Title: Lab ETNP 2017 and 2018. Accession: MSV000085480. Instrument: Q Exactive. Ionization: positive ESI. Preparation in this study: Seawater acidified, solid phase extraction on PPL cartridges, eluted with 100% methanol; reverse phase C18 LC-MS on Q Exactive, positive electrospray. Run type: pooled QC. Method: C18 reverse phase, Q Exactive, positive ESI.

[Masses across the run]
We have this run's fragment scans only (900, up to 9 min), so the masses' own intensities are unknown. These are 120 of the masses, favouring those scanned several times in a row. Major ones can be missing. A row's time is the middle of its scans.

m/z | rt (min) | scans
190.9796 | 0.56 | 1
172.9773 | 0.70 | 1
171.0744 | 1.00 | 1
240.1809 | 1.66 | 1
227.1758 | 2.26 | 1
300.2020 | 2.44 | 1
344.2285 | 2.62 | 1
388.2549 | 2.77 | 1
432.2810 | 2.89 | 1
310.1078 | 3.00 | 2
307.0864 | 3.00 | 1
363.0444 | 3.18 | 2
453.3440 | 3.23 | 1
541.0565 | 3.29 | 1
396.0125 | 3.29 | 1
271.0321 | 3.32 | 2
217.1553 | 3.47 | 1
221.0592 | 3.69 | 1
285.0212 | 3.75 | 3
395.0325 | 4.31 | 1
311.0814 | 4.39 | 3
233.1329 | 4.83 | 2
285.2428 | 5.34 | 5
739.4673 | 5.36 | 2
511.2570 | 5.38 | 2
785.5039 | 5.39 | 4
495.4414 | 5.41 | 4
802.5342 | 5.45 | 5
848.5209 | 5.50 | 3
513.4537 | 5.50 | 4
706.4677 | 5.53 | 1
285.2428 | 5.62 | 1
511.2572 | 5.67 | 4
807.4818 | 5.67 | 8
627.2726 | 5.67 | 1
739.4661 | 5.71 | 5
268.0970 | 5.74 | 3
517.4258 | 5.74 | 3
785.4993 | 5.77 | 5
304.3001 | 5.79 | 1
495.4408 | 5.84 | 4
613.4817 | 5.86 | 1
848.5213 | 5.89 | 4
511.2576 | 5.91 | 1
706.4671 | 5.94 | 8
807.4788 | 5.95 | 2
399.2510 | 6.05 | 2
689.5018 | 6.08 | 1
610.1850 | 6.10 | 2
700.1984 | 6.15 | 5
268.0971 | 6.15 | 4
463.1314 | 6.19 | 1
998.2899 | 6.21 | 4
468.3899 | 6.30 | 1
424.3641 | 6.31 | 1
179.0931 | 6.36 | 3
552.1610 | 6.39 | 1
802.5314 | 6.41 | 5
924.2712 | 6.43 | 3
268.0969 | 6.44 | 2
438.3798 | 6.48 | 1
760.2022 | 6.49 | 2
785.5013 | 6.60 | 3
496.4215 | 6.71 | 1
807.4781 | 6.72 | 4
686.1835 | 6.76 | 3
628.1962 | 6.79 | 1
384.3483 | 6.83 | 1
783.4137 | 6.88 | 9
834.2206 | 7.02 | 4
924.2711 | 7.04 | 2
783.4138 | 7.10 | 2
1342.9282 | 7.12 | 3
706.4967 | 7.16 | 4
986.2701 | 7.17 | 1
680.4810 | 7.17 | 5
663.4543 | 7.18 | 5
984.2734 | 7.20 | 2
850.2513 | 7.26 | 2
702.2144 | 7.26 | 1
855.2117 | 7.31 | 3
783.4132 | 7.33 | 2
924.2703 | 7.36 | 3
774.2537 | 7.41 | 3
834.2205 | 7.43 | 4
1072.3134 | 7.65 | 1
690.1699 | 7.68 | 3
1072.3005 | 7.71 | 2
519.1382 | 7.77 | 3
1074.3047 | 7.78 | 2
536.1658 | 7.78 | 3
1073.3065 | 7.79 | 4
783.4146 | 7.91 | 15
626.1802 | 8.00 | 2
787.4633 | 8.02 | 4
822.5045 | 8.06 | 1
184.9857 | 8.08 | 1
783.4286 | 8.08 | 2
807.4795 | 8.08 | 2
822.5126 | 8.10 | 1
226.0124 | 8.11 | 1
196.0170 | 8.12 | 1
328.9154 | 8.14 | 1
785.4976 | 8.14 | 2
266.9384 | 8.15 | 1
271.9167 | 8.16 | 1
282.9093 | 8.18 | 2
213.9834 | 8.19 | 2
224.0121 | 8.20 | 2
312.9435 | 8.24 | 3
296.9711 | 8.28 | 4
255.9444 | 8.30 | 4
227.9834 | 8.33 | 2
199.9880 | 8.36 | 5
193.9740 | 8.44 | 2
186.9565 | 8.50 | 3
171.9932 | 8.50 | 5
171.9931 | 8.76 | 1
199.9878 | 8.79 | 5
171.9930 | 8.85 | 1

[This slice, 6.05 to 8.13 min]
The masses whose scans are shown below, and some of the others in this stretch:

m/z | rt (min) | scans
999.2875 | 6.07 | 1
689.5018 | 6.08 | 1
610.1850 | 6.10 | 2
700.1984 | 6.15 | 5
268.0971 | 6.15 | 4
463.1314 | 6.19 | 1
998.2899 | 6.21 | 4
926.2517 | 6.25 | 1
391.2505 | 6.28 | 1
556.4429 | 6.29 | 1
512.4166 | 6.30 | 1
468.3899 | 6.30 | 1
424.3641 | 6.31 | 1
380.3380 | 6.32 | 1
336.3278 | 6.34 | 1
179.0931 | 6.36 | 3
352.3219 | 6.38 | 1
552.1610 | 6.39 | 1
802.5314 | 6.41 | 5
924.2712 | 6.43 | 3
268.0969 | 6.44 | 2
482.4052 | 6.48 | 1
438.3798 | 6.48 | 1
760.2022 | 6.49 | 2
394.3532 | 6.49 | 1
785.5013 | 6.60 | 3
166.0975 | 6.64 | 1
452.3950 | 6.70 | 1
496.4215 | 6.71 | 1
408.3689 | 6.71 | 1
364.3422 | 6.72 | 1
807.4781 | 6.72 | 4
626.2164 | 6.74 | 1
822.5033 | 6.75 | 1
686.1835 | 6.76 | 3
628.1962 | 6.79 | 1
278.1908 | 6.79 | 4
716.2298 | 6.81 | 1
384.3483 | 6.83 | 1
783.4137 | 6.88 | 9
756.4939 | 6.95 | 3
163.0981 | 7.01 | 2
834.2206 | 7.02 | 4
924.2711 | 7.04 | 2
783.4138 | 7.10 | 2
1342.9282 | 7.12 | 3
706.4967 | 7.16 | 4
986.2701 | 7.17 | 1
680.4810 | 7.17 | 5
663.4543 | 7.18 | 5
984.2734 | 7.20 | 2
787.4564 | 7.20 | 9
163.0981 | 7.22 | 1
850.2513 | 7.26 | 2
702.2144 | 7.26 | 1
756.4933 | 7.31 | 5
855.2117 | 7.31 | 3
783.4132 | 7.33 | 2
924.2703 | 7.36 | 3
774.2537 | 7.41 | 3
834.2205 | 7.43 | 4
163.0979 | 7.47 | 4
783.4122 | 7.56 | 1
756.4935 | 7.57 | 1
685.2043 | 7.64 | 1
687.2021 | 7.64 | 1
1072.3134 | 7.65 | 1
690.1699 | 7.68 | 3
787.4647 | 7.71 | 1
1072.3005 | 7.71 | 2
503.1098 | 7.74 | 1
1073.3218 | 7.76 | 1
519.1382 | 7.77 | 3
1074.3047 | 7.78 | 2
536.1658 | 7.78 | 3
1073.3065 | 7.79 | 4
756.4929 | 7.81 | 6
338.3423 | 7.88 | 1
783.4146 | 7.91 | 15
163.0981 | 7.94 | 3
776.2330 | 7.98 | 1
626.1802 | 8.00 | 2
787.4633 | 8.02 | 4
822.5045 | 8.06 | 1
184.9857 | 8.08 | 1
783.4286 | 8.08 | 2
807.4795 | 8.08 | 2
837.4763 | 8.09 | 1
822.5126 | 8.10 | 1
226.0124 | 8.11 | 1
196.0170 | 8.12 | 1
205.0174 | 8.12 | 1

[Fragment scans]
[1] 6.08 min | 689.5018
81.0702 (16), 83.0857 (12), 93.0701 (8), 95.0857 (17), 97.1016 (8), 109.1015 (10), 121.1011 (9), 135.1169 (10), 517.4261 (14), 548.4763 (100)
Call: Small ions: 135.1169 C10H15+, 121.1011 C9H13+, 109.1015 C8H13+, 97.1016 C7H13+, 95.0857 C7H11+, 93.0701 C7H9+, 83.0857 C6H11+, 81.0702 C6H9+.

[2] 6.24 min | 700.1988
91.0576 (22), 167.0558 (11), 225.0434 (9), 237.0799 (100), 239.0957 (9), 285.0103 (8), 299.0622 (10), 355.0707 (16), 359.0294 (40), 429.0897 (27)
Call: Reads as siloxane background ion. (p = 0.95)

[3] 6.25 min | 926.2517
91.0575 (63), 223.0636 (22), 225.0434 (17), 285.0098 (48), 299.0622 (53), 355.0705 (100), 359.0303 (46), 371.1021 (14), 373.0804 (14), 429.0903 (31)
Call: Reads as siloxane background ion. (p = 0.95)

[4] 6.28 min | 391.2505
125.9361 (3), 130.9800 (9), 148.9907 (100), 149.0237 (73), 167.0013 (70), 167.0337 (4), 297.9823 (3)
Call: Ion formula probably C20H39O5S+. This ion alone may not settle the call. (p = 0.53).
Peaks:
- 130.9800: C4H3O3S+
- 148.9907: C4H5O4S+
- 167.0013: C4H7O5S+

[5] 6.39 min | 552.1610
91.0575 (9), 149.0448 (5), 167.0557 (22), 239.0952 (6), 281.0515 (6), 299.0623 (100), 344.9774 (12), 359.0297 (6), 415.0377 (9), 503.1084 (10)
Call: Reads as siloxane background ion. (p = 0.95)

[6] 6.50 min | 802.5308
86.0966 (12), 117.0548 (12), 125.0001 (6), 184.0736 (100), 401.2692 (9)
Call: Small ions: 117.0548 C5H9O3+, 86.0966 C5H12N+.

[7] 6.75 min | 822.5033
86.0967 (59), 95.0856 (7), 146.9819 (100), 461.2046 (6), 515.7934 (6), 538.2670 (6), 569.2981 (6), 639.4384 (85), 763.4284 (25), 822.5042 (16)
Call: A weak lead: PC 38:9, C46H74NO8P, [M+Na]+. (p = 0.59).
Peaks:
- 86.0967: C5H12N+
- 95.0856: C7H11+
- 146.9819: C2H5NaO4P+
- 822.5042: C46H74NNaO8P+ (precursor)

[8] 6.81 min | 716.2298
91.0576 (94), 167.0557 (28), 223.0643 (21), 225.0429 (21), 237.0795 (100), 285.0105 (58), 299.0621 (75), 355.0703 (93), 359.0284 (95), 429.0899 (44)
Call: Reads as siloxane background ion. (p = 0.95)

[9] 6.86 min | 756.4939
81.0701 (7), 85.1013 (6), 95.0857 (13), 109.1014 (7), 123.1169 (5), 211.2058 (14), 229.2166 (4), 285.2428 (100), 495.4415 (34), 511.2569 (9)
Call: Lipid: SQDG 14:0_14:0 (C37H70O12S, [M+NH4]+).
Peaks:
- 81.0701: C6H9+
- 85.1013: C6H13+
- 95.0857: C7H11+
- 109.1014: C8H13+
- 123.1169: C9H15+
- 211.2058: C14H27O+
- 229.2166: C14H29O2+
- 285.2428: C17H33O3+
- 495.4415: C31H59O4+
- 511.2569: C23H43O10S+

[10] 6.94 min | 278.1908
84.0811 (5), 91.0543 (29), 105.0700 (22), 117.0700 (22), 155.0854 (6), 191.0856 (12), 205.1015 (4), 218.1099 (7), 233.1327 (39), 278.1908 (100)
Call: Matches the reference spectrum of Amitriptyline. Formula C20H23N, ion [M+H]+, structure C1(=CCCN(C)C)c2ccccc2CCc2ccccc21.
Peaks:
- 84.0811: C5H10N+
- 91.0543: C7H7+ benzyl/tropylium
- 105.0700: C8H9+
- 117.0700: C9H9+
- 155.0854: C12H11+
- 191.0856: C15H11+ loss of C5H13N
- 205.1015: C16H13+ (piece *C=C1c2ccccc2CCc2ccccc21)
- 218.1099: C17H14+•
- 233.1327: C18H17+ loss of C2H7N
- 278.1908: C20H24N+ (precursor)

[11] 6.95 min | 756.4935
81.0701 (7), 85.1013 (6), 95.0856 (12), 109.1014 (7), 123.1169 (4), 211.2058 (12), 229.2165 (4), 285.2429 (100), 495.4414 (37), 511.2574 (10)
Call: Fragments are those of a sulfoquinovosyldiacylglycerol. Mass fits SQDG 14:0_14:0, C37H70O12S, as [M+NH4]+. The spectrum gives chain length, not branching or attachment site.
Peaks:
- 81.0701: C6H9+
- 85.1013: C6H13+
- 95.0856: C7H11+
- 109.1014: C8H13+
- 123.1169: C9H15+
- 211.2058: C14H27O+
- 285.2429: C17H33O3+
- 495.4414: C31H59O4+
- 511.2574: C23H43O10S+

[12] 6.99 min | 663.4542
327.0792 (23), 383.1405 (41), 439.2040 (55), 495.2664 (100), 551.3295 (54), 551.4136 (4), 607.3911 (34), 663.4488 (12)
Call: C42H63O4P, seen as [M+H]+. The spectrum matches Tris(2,4-di-tert-butylphenyl)phosphate, CC(C)(C)c1ccc(OP(=O)(Oc2ccc(C(C)(C)C)cc2C(C)(C)C)Oc2ccc(C(C)(C)C)cc2C(C)(C)C)c(C(C)(C)C)c1 (MSI level 2).
Peaks:
- 383.1405: C22H24O4P+
- 439.2040: C26H32O4P+
- 495.2664: C30H40O4P+
- 551.3295: C34H48O4P+
- 607.3911: C38H56O4P+ loss of C4H8
- 663.4488: C42H64O4P+ (precursor)

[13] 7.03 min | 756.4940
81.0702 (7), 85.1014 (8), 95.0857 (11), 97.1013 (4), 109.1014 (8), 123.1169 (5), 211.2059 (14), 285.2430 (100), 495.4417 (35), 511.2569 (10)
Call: The fragments point to sulfoquinovosyldiacylglycerol: SQDG 14:0_14:0, C37H70O12S, [M+NH4]+.
Peaks:
- 81.0702: C6H9+
- 85.1014: C6H13+
- 95.0857: C7H11+
- 97.1013: C7H13+
- 109.1014: C8H13+
- 123.1169: C9H15+
- 211.2059: C14H27O+
- 285.2430: C17H33O3+
- 495.4417: C31H59O4+
- 511.2569: C23H43O10S+

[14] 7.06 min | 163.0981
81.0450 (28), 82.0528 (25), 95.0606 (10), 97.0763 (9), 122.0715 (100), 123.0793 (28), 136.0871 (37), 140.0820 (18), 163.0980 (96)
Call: Ion formula C8H11N4+; adduct and structure open. (p = 1.00).
Peaks:
- 81.0450: C4H5N2+ loss of C4H6N2
- 95.0606: C5H7N2+ loss of C3H4N2
- 97.0763: C5H9N2+ loss of C3H2N2
- 122.0715: C6H8N3+ loss of C2H3N
- 123.0793: C6H9N3+•
- 136.0871: C7H10N3+ loss of HCN
- 163.0980: C8H11N4+ (precursor)

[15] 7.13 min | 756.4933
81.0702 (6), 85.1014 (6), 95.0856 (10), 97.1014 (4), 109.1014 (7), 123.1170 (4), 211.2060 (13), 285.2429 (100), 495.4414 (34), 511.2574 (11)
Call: Lipid: SQDG 14:0_14:0 (C37H70O12S, [M+NH4]+). Branching and the place of the chain on the backbone are not determined.
Peaks:
- 81.0702: C6H9+
- 85.1014: C6H13+
- 95.0856: C7H11+
- 97.1014: C7H13+
- 109.1014: C8H13+
- 123.1170: C9H15+
- 211.2060: C14H27O+
- 285.2429: C17H33O3+
- 495.4414: C31H59O4+
- 511.2574: C23H43O10S+

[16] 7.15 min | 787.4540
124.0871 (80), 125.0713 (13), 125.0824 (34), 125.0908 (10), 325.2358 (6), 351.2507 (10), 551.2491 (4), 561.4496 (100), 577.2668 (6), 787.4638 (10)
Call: Small ions: 125.0824 C5H9N4+, 125.0713 C6H9N2O+, 124.0871 C6H10N3+.

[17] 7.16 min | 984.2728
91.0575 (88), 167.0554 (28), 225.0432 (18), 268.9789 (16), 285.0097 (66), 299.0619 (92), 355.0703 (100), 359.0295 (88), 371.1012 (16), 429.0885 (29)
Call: Reads as siloxane background ion. (p = 0.95)

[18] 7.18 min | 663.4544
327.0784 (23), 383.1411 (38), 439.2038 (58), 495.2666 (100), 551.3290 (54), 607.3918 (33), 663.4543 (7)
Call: Neutral formula C42H63O4P ([M+H]+); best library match Tris(2,4-di-tert-butylphenyl)phosphate, SMILES CC(C)(C)c1ccc(OP(=O)(Oc2ccc(C(C)(C)C)cc2C(C)(C)C)Oc2ccc(C(C)(C)C)cc2C(C)(C)C)c(C(C)(C)C)c1.
Peaks:
- 383.1411: C22H24O4P+
- 439.2038: C26H32O4P+
- 495.2666: C30H40O4P+
- 551.3290: C34H48O4P+
- 607.3918: C38H56O4P+ loss of C4H8
- 663.4543: C42H64O4P+ (precursor)

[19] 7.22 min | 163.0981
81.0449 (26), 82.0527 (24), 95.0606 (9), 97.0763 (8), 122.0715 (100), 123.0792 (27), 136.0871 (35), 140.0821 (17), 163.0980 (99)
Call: Ion formula C8H11N4+; adduct and structure open. (p = 1.00).
Peaks:
- 81.0449: C4H5N2+ loss of C4H6N2
- 95.0606: C5H7N2+ loss of C3H4N2
- 97.0763: C5H9N2+ loss of C3H2N2
- 122.0715: C6H8N3+ loss of C2H3N
- 123.0792: C6H9N3+•
- 136.0871: C7H10N3+ loss of HCN
- 163.0980: C8H11N4+ (precursor)

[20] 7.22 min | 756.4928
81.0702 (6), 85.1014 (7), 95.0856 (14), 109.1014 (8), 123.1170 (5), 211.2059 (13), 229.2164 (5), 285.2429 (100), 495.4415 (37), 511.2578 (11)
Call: [M+NH4]+ of SQDG 14:0_14:0, C37H70O12S (rule-based lipid annotation). The spectrum gives chain length, not branching or attachment site.
Peaks:
- 81.0702: C6H9+
- 85.1014: C6H13+
- 95.0856: C7H11+
- 109.1014: C8H13+
- 123.1170: C9H15+
- 211.2059: C14H27O+
- 229.2164: C14H29O2+
- 285.2429: C17H33O3+
- 495.4415: C31H59O4+
- 511.2578: C23H43O10S+

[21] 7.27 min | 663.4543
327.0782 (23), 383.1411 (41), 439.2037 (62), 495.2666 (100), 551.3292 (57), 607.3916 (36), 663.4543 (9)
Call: [M+H]+, C42H63O4P, CC(C)(C)c1cc(C(C)(C)C)ccc1OP(=O)(Oc1ccc(C(C)(C)C)cc1C(C)(C)C)Oc1ccc(C(C)(C)C)cc1C(C)(C)C, Tris(2,4-di-tert-butylphenyl)phosphate [level 2].
Peaks:
- 383.1411: C22H24O4P+
- 439.2037: C26H32O4P+
- 495.2666: C30H40O4P+
- 551.3292: C34H48O4P+
- 607.3916: C38H56O4P+ loss of C4H8
- 663.4543: C42H64O4P+ (precursor)

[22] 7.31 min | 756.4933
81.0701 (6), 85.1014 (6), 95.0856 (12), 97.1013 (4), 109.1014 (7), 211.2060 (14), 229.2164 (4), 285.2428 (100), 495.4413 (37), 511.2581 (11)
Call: Lipid: SQDG 14:0_14:0 (C37H70O12S, [M+NH4]+).
Peaks:
- 81.0701: C6H9+
- 85.1014: C6H13+
- 95.0856: C7H11+
- 109.1014: C8H13+
- 211.2060: C14H27O+
- 285.2428: C17H33O3+
- 495.4413: C31H59O4+
- 511.2581: C23H43O10S+

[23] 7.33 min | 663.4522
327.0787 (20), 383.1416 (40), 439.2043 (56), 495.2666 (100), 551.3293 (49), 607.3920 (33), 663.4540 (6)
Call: [M+H]+, C42H63O4P, CC(C)(C)c1ccc(OP(=O)(Oc2ccc(C(C)(C)C)cc2C(C)(C)C)Oc2ccc(C(C)(C)C)cc2C(C)(C)C)c(C(C)(C)C)c1, Tris(2,4-di-tert-butylphenyl)phosphate [level 2] No standard was run, so an isomer is possible.
Peaks:
- 383.1416: C22H24O4P+
- 439.2043: C26H32O4P+
- 495.2666: C30H40O4P+
- 551.3293: C34H48O4P+
- 607.3920: C38H56O4P+ loss of C4H8
- 663.4540: C42H64O4P+ (precursor)

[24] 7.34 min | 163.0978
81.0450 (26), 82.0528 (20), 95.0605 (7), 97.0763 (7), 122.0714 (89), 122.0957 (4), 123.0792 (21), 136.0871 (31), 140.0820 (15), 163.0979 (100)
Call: Ion formula C8H11N4+; adduct and structure open. (p = 1.00).
Peaks:
- 81.0450: C4H5N2+ loss of C4H6N2
- 95.0605: C5H7N2+ loss of C3H4N2
- 97.0763: C5H9N2+ loss of C3H2N2
- 122.0714: C6H8N3+ loss of C2H3N
- 123.0792: C6H9N3+•
- 136.0871: C7H10N3+ loss of HCN
- 163.0979: C8H11N4+ (precursor)

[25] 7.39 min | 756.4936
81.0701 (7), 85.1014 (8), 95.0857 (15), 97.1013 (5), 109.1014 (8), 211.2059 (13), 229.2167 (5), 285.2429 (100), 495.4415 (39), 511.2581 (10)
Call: sulfoquinovosyldiacylglycerol; SQDG 14:0_14:0; C37H70O12S; [M+NH4]+.
Peaks:
- 81.0701: C6H9+
- 85.1014: C6H13+
- 95.0857: C7H11+
- 97.1013: C7H13+
- 109.1014: C8H13+
- 211.2059: C14H27O+
- 229.2167: C14H29O2+
- 285.2429: C17H33O3+
- 495.4415: C31H59O4+
- 511.2581: C23H43O10S+

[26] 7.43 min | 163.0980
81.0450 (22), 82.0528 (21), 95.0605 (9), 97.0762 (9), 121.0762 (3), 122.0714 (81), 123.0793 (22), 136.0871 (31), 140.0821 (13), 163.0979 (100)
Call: Ion formula C8H11N4+; adduct and structure open. (p = 1.00).
Peaks:
- 81.0450: C4H5N2+ loss of C4H6N2
- 95.0605: C5H7N2+ loss of C3H4N2
- 97.0762: C5H9N2+ loss of C3H2N2
- 121.0762: C7H9N2+ loss of CH2N2
- 122.0714: C6H8N3+ loss of C2H3N
- 123.0793: C6H9N3+•
- 136.0871: C7H10N3+ loss of HCN
- 163.0979: C8H11N4+ (precursor)

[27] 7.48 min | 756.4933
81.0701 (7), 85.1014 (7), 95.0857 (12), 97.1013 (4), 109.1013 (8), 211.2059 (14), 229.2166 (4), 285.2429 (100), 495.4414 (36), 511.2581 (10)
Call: Fragments are those of a sulfoquinovosyldiacylglycerol. Mass fits SQDG 14:0_14:0, C37H70O12S, as [M+NH4]+.
Peaks:
- 81.0701: C6H9+
- 85.1014: C6H13+
- 95.0857: C7H11+
- 97.1013: C7H13+
- 109.1013: C8H13+
- 211.2059: C14H27O+
- 229.2166: C14H29O2+
- 285.2429: C17H33O3+
- 495.4414: C31H59O4+
- 511.2581: C23H43O10S+

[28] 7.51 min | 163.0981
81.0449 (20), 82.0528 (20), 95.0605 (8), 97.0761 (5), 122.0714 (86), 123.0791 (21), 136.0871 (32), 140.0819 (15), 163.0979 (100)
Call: Ion formula C8H11N4+; adduct and structure open. (p = 1.00).
Peaks:
- 81.0449: C4H5N2+ loss of C4H6N2
- 95.0605: C5H7N2+ loss of C3H4N2
- 97.0761: C5H9N2+ loss of C3H2N2
- 122.0714: C6H8N3+ loss of C2H3N
- 123.0791: C6H9N3+•
- 136.0871: C7H10N3+ loss of HCN
- 163.0979: C8H11N4+ (precursor)

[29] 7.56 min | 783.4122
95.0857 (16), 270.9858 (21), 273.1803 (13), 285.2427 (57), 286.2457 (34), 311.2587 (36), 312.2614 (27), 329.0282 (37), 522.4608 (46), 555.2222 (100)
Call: Small ions: 95.0857 C7H11+.

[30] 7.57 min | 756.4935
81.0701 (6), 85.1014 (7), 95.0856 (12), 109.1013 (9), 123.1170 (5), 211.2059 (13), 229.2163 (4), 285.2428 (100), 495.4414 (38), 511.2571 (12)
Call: Fragments are those of a sulfoquinovosyldiacylglycerol. Mass fits SQDG 14:0_14:0, C37H70O12S, as [M+NH4]+.
Peaks:
- 81.0701: C6H9+
- 85.1014: C6H13+
- 95.0856: C7H11+
- 109.1013: C8H13+
- 123.1170: C9H15+
- 211.2059: C14H27O+
- 285.2428: C17H33O3+
- 495.4414: C31H59O4+
- 511.2571: C23H43O10S+

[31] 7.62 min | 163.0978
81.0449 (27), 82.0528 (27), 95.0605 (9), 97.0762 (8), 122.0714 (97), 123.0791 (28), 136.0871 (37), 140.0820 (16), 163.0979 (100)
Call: Ion formula C8H11N4+; adduct and structure open. (p = 1.00).
Peaks:
- 81.0449: C4H5N2+ loss of C4H6N2
- 95.0605: C5H7N2+ loss of C3H4N2
- 97.0762: C5H9N2+ loss of C3H2N2
- 122.0714: C6H8N3+ loss of C2H3N
- 123.0791: C6H9N3+•
- 136.0871: C7H10N3+ loss of HCN
- 163.0979: C8H11N4+ (precursor)

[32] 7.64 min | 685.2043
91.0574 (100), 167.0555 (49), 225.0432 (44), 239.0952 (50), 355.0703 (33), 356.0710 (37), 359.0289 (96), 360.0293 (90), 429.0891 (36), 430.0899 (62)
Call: Not annotated.

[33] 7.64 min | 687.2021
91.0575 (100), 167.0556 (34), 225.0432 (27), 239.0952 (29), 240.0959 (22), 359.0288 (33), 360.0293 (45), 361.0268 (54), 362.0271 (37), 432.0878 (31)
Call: Unassigned.

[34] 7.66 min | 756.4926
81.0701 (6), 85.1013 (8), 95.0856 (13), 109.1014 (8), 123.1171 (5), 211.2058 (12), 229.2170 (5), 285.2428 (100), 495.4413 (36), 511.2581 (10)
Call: Level 3: SQDG 14:0_14:0 | C37H70O12S | [M+NH4]+. The spectrum gives chain length, not branching or attachment site.
Peaks:
- 81.0701: C6H9+
- 85.1013: C6H13+
- 95.0856: C7H11+
- 109.1014: C8H13+
- 123.1171: C9H15+
- 211.2058: C14H27O+
- 229.2170: C14H29O2+
- 285.2428: C17H33O3+
- 495.4413: C31H59O4+
- 511.2581: C23H43O10S+

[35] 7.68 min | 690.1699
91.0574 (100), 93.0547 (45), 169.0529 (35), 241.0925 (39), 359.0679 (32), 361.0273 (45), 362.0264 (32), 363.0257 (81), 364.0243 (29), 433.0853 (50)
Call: Small ions: 93.0547 C3H9O3+.

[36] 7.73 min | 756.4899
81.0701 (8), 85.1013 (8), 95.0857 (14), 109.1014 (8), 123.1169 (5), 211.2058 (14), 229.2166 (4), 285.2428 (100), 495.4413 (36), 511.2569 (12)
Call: Small ions: 109.1014 C8H13+, 95.0857 C7H11+, 85.1013 C6H13+, 81.0701 C6H9+.

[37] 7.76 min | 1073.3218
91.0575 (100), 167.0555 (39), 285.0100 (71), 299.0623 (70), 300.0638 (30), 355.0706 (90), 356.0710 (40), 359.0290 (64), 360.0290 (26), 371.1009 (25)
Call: Reads as siloxane background ion. (p = 0.95)

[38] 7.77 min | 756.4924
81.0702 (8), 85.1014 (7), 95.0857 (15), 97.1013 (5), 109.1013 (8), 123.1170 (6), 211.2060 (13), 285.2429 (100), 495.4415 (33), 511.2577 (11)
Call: [M+NH4]+ of SQDG 14:0_14:0, C37H70O12S (rule-based lipid annotation).
Peaks:
- 81.0702: C6H9+
- 85.1014: C6H13+
- 95.0857: C7H11+
- 97.1013: C7H13+
- 109.1013: C8H13+
- 123.1170: C9H15+
- 211.2060: C14H27O+
- 285.2429: C17H33O3+
- 495.4415: C31H59O4+
- 511.2577: C23H43O10S+

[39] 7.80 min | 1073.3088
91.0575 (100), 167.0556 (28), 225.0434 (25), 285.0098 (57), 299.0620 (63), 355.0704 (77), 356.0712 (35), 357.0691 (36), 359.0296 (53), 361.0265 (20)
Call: Reads as siloxane background ion. (p = 0.95)

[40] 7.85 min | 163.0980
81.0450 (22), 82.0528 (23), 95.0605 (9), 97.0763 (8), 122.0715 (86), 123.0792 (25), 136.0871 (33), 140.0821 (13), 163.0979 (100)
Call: Ion formula C8H11N4+; adduct and structure open. (p = 1.00).
Peaks:
- 81.0450: C4H5N2+ loss of C4H6N2
- 95.0605: C5H7N2+ loss of C3H4N2
- 97.0763: C5H9N2+ loss of C3H2N2
- 122.0715: C6H8N3+ loss of C2H3N
- 123.0792: C6H9N3+•
- 136.0871: C7H10N3+ loss of HCN
- 163.0979: C8H11N4+ (precursor)

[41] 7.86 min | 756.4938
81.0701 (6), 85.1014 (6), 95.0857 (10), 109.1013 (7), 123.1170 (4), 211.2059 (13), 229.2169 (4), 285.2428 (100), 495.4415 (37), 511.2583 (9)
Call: Lipid: SQDG 14:0_14:0 (C37H70O12S, [M+NH4]+). Branching and the place of the chain on the backbone are not determined.
Peaks:
- 81.0701: C6H9+
- 85.1014: C6H13+
- 95.0857: C7H11+
- 109.1013: C8H13+
- 123.1170: C9H15+
- 211.2059: C14H27O+
- 229.2169: C14H29O2+
- 285.2428: C17H33O3+
- 495.4415: C31H59O4+
- 511.2583: C23H43O10S+

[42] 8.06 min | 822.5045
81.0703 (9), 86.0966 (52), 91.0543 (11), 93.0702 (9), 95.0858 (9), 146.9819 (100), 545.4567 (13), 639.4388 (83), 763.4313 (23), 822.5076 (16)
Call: A weak lead: PC 38:9, C46H74NO8P, [M+Na]+. (p = 0.62).
Peaks:
- 81.0703: C6H9+
- 86.0966: C5H12N+
- 91.0543: C7H7+
- 93.0702: C7H9+
- 95.0858: C7H11+
- 146.9819: C2H5NaO4P+
- 545.4567: C35H61O4+
- 763.4313: C43H65NaO8P+ loss of C3H9N
- 822.5076: C46H74NNaO8P+ (precursor)

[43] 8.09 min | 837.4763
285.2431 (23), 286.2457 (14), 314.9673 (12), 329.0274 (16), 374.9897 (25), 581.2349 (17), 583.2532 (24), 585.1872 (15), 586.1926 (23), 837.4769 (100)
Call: Unassigned.

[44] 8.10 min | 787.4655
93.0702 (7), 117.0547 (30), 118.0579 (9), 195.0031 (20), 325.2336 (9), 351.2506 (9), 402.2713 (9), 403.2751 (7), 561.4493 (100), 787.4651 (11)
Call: Small ions: 117.0547 C5H9O3+, 93.0702 C7H9+.

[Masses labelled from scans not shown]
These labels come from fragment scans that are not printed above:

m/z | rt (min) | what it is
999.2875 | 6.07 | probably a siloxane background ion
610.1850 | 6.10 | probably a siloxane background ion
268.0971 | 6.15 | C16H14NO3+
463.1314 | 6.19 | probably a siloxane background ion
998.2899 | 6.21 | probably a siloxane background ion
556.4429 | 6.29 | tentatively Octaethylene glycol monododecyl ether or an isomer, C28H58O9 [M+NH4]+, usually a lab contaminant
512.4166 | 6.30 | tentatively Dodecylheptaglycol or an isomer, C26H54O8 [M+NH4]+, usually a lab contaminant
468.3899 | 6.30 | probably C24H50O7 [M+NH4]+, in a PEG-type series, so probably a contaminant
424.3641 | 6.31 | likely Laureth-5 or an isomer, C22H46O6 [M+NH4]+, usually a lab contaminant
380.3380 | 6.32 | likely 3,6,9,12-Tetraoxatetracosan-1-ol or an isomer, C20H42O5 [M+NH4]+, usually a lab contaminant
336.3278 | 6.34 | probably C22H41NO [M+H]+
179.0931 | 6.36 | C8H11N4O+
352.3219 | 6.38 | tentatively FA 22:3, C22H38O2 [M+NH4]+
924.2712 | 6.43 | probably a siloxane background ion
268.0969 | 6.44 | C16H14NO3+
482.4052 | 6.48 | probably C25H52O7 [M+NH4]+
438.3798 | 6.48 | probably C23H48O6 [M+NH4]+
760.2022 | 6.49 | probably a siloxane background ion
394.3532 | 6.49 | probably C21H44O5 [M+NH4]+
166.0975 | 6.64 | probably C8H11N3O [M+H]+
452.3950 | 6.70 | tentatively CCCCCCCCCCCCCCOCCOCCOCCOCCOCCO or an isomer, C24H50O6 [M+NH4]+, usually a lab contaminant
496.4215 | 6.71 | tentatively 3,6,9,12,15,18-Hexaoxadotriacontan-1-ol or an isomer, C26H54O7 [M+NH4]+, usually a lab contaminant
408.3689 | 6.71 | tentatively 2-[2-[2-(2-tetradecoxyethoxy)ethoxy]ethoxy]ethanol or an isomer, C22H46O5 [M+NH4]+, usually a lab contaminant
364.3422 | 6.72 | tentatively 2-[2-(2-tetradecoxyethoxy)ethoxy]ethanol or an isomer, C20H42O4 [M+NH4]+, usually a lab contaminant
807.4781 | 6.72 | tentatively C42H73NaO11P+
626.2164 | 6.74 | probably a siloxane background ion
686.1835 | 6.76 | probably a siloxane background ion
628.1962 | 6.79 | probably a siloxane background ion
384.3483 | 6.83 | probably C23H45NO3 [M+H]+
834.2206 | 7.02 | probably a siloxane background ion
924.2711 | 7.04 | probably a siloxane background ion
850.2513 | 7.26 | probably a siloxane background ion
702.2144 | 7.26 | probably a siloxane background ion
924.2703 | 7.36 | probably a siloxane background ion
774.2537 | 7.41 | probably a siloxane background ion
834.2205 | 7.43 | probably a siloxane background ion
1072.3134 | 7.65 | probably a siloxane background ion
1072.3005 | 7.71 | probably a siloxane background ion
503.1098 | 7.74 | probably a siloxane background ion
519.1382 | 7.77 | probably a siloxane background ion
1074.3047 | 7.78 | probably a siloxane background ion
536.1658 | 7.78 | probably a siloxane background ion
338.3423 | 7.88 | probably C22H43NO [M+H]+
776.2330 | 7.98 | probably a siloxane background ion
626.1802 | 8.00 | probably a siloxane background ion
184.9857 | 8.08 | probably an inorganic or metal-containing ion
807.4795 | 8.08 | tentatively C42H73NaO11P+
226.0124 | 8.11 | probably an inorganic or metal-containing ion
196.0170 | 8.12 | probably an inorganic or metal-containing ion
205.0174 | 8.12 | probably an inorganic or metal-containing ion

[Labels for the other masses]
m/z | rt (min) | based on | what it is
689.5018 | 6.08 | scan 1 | no label
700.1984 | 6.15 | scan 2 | probably a siloxane background ion
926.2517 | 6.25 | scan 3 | probably a siloxane background ion
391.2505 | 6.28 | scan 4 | tentatively C20H39O5S+
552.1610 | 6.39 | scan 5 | probably a siloxane background ion
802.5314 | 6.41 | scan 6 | no label
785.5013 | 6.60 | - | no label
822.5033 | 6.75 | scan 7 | tentatively PC 38:9, C46H74NO8P [M+Na]+
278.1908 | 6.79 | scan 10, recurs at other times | putatively Amitriptyline, C20H23N [M+H]+ (perhaps background, or a peak's tail)
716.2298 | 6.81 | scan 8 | probably a siloxane background ion
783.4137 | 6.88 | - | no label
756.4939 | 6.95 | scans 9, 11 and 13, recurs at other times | SQDG 14:0_14:0, C37H70O12S [M+NH4]+ (perhaps background, or a peak's tail)
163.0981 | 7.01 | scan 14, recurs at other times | C8H11N4+ (perhaps background, or a peak's tail)
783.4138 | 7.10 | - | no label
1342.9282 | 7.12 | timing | probably [2M+NH4]+ of the molecule that gives 663.4543 (putatively Tris(2,4-di-tert-butylphenyl)phosphate), usually a lab contaminant
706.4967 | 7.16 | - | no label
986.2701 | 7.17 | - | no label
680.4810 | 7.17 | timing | probably [M+NH4]+ of the molecule that gives 663.4543 (putatively Tris(2,4-di-tert-butylphenyl)phosphate), usually a lab contaminant
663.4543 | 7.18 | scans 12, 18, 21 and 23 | putatively Tris(2,4-di-tert-butylphenyl)phosphate, C42H63O4P [M+H]+, usually a lab contaminant
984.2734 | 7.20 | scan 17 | probably a siloxane background ion
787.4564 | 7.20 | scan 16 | no label
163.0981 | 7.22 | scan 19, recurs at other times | C8H11N4+ (perhaps background, or a peak's tail)
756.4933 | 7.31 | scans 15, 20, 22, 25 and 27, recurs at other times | SQDG 14:0_14:0, C37H70O12S [M+NH4]+ (perhaps background, or a peak's tail)
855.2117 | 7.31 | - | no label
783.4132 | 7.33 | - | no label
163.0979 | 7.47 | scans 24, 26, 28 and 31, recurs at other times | C8H11N4+ (perhaps background, or a peak's tail)
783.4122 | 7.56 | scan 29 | no label
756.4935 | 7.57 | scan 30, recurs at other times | SQDG 14:0_14:0, C37H70O12S [M+NH4]+ (perhaps background, or a peak's tail)
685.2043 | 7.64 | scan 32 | no label
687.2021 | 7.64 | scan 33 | no label
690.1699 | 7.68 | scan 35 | no label
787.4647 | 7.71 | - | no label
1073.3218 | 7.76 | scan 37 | probably a siloxane background ion
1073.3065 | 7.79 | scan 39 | probably a siloxane background ion
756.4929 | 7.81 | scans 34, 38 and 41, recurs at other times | SQDG 14:0_14:0, C37H70O12S [M+NH4]+ (perhaps background, or a peak's tail)
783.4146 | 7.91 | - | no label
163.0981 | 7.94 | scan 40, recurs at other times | C8H11N4+ (perhaps background, or a peak's tail)
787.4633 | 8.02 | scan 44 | no label
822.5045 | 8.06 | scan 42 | tentatively PC 38:9, C46H74NO8P [M+Na]+
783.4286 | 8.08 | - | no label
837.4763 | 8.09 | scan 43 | no label
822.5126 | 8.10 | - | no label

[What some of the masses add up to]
- At 7.18 min, 3 masses probably come from one molecule, putatively Tris(2,4-di-tert-butylphenyl)phosphate (C42H63O4P), usually a lab contaminant: 663.4543 [M+H]+, 680.4810 [M+NH4]+ and 1342.9282 [2M+NH4]+.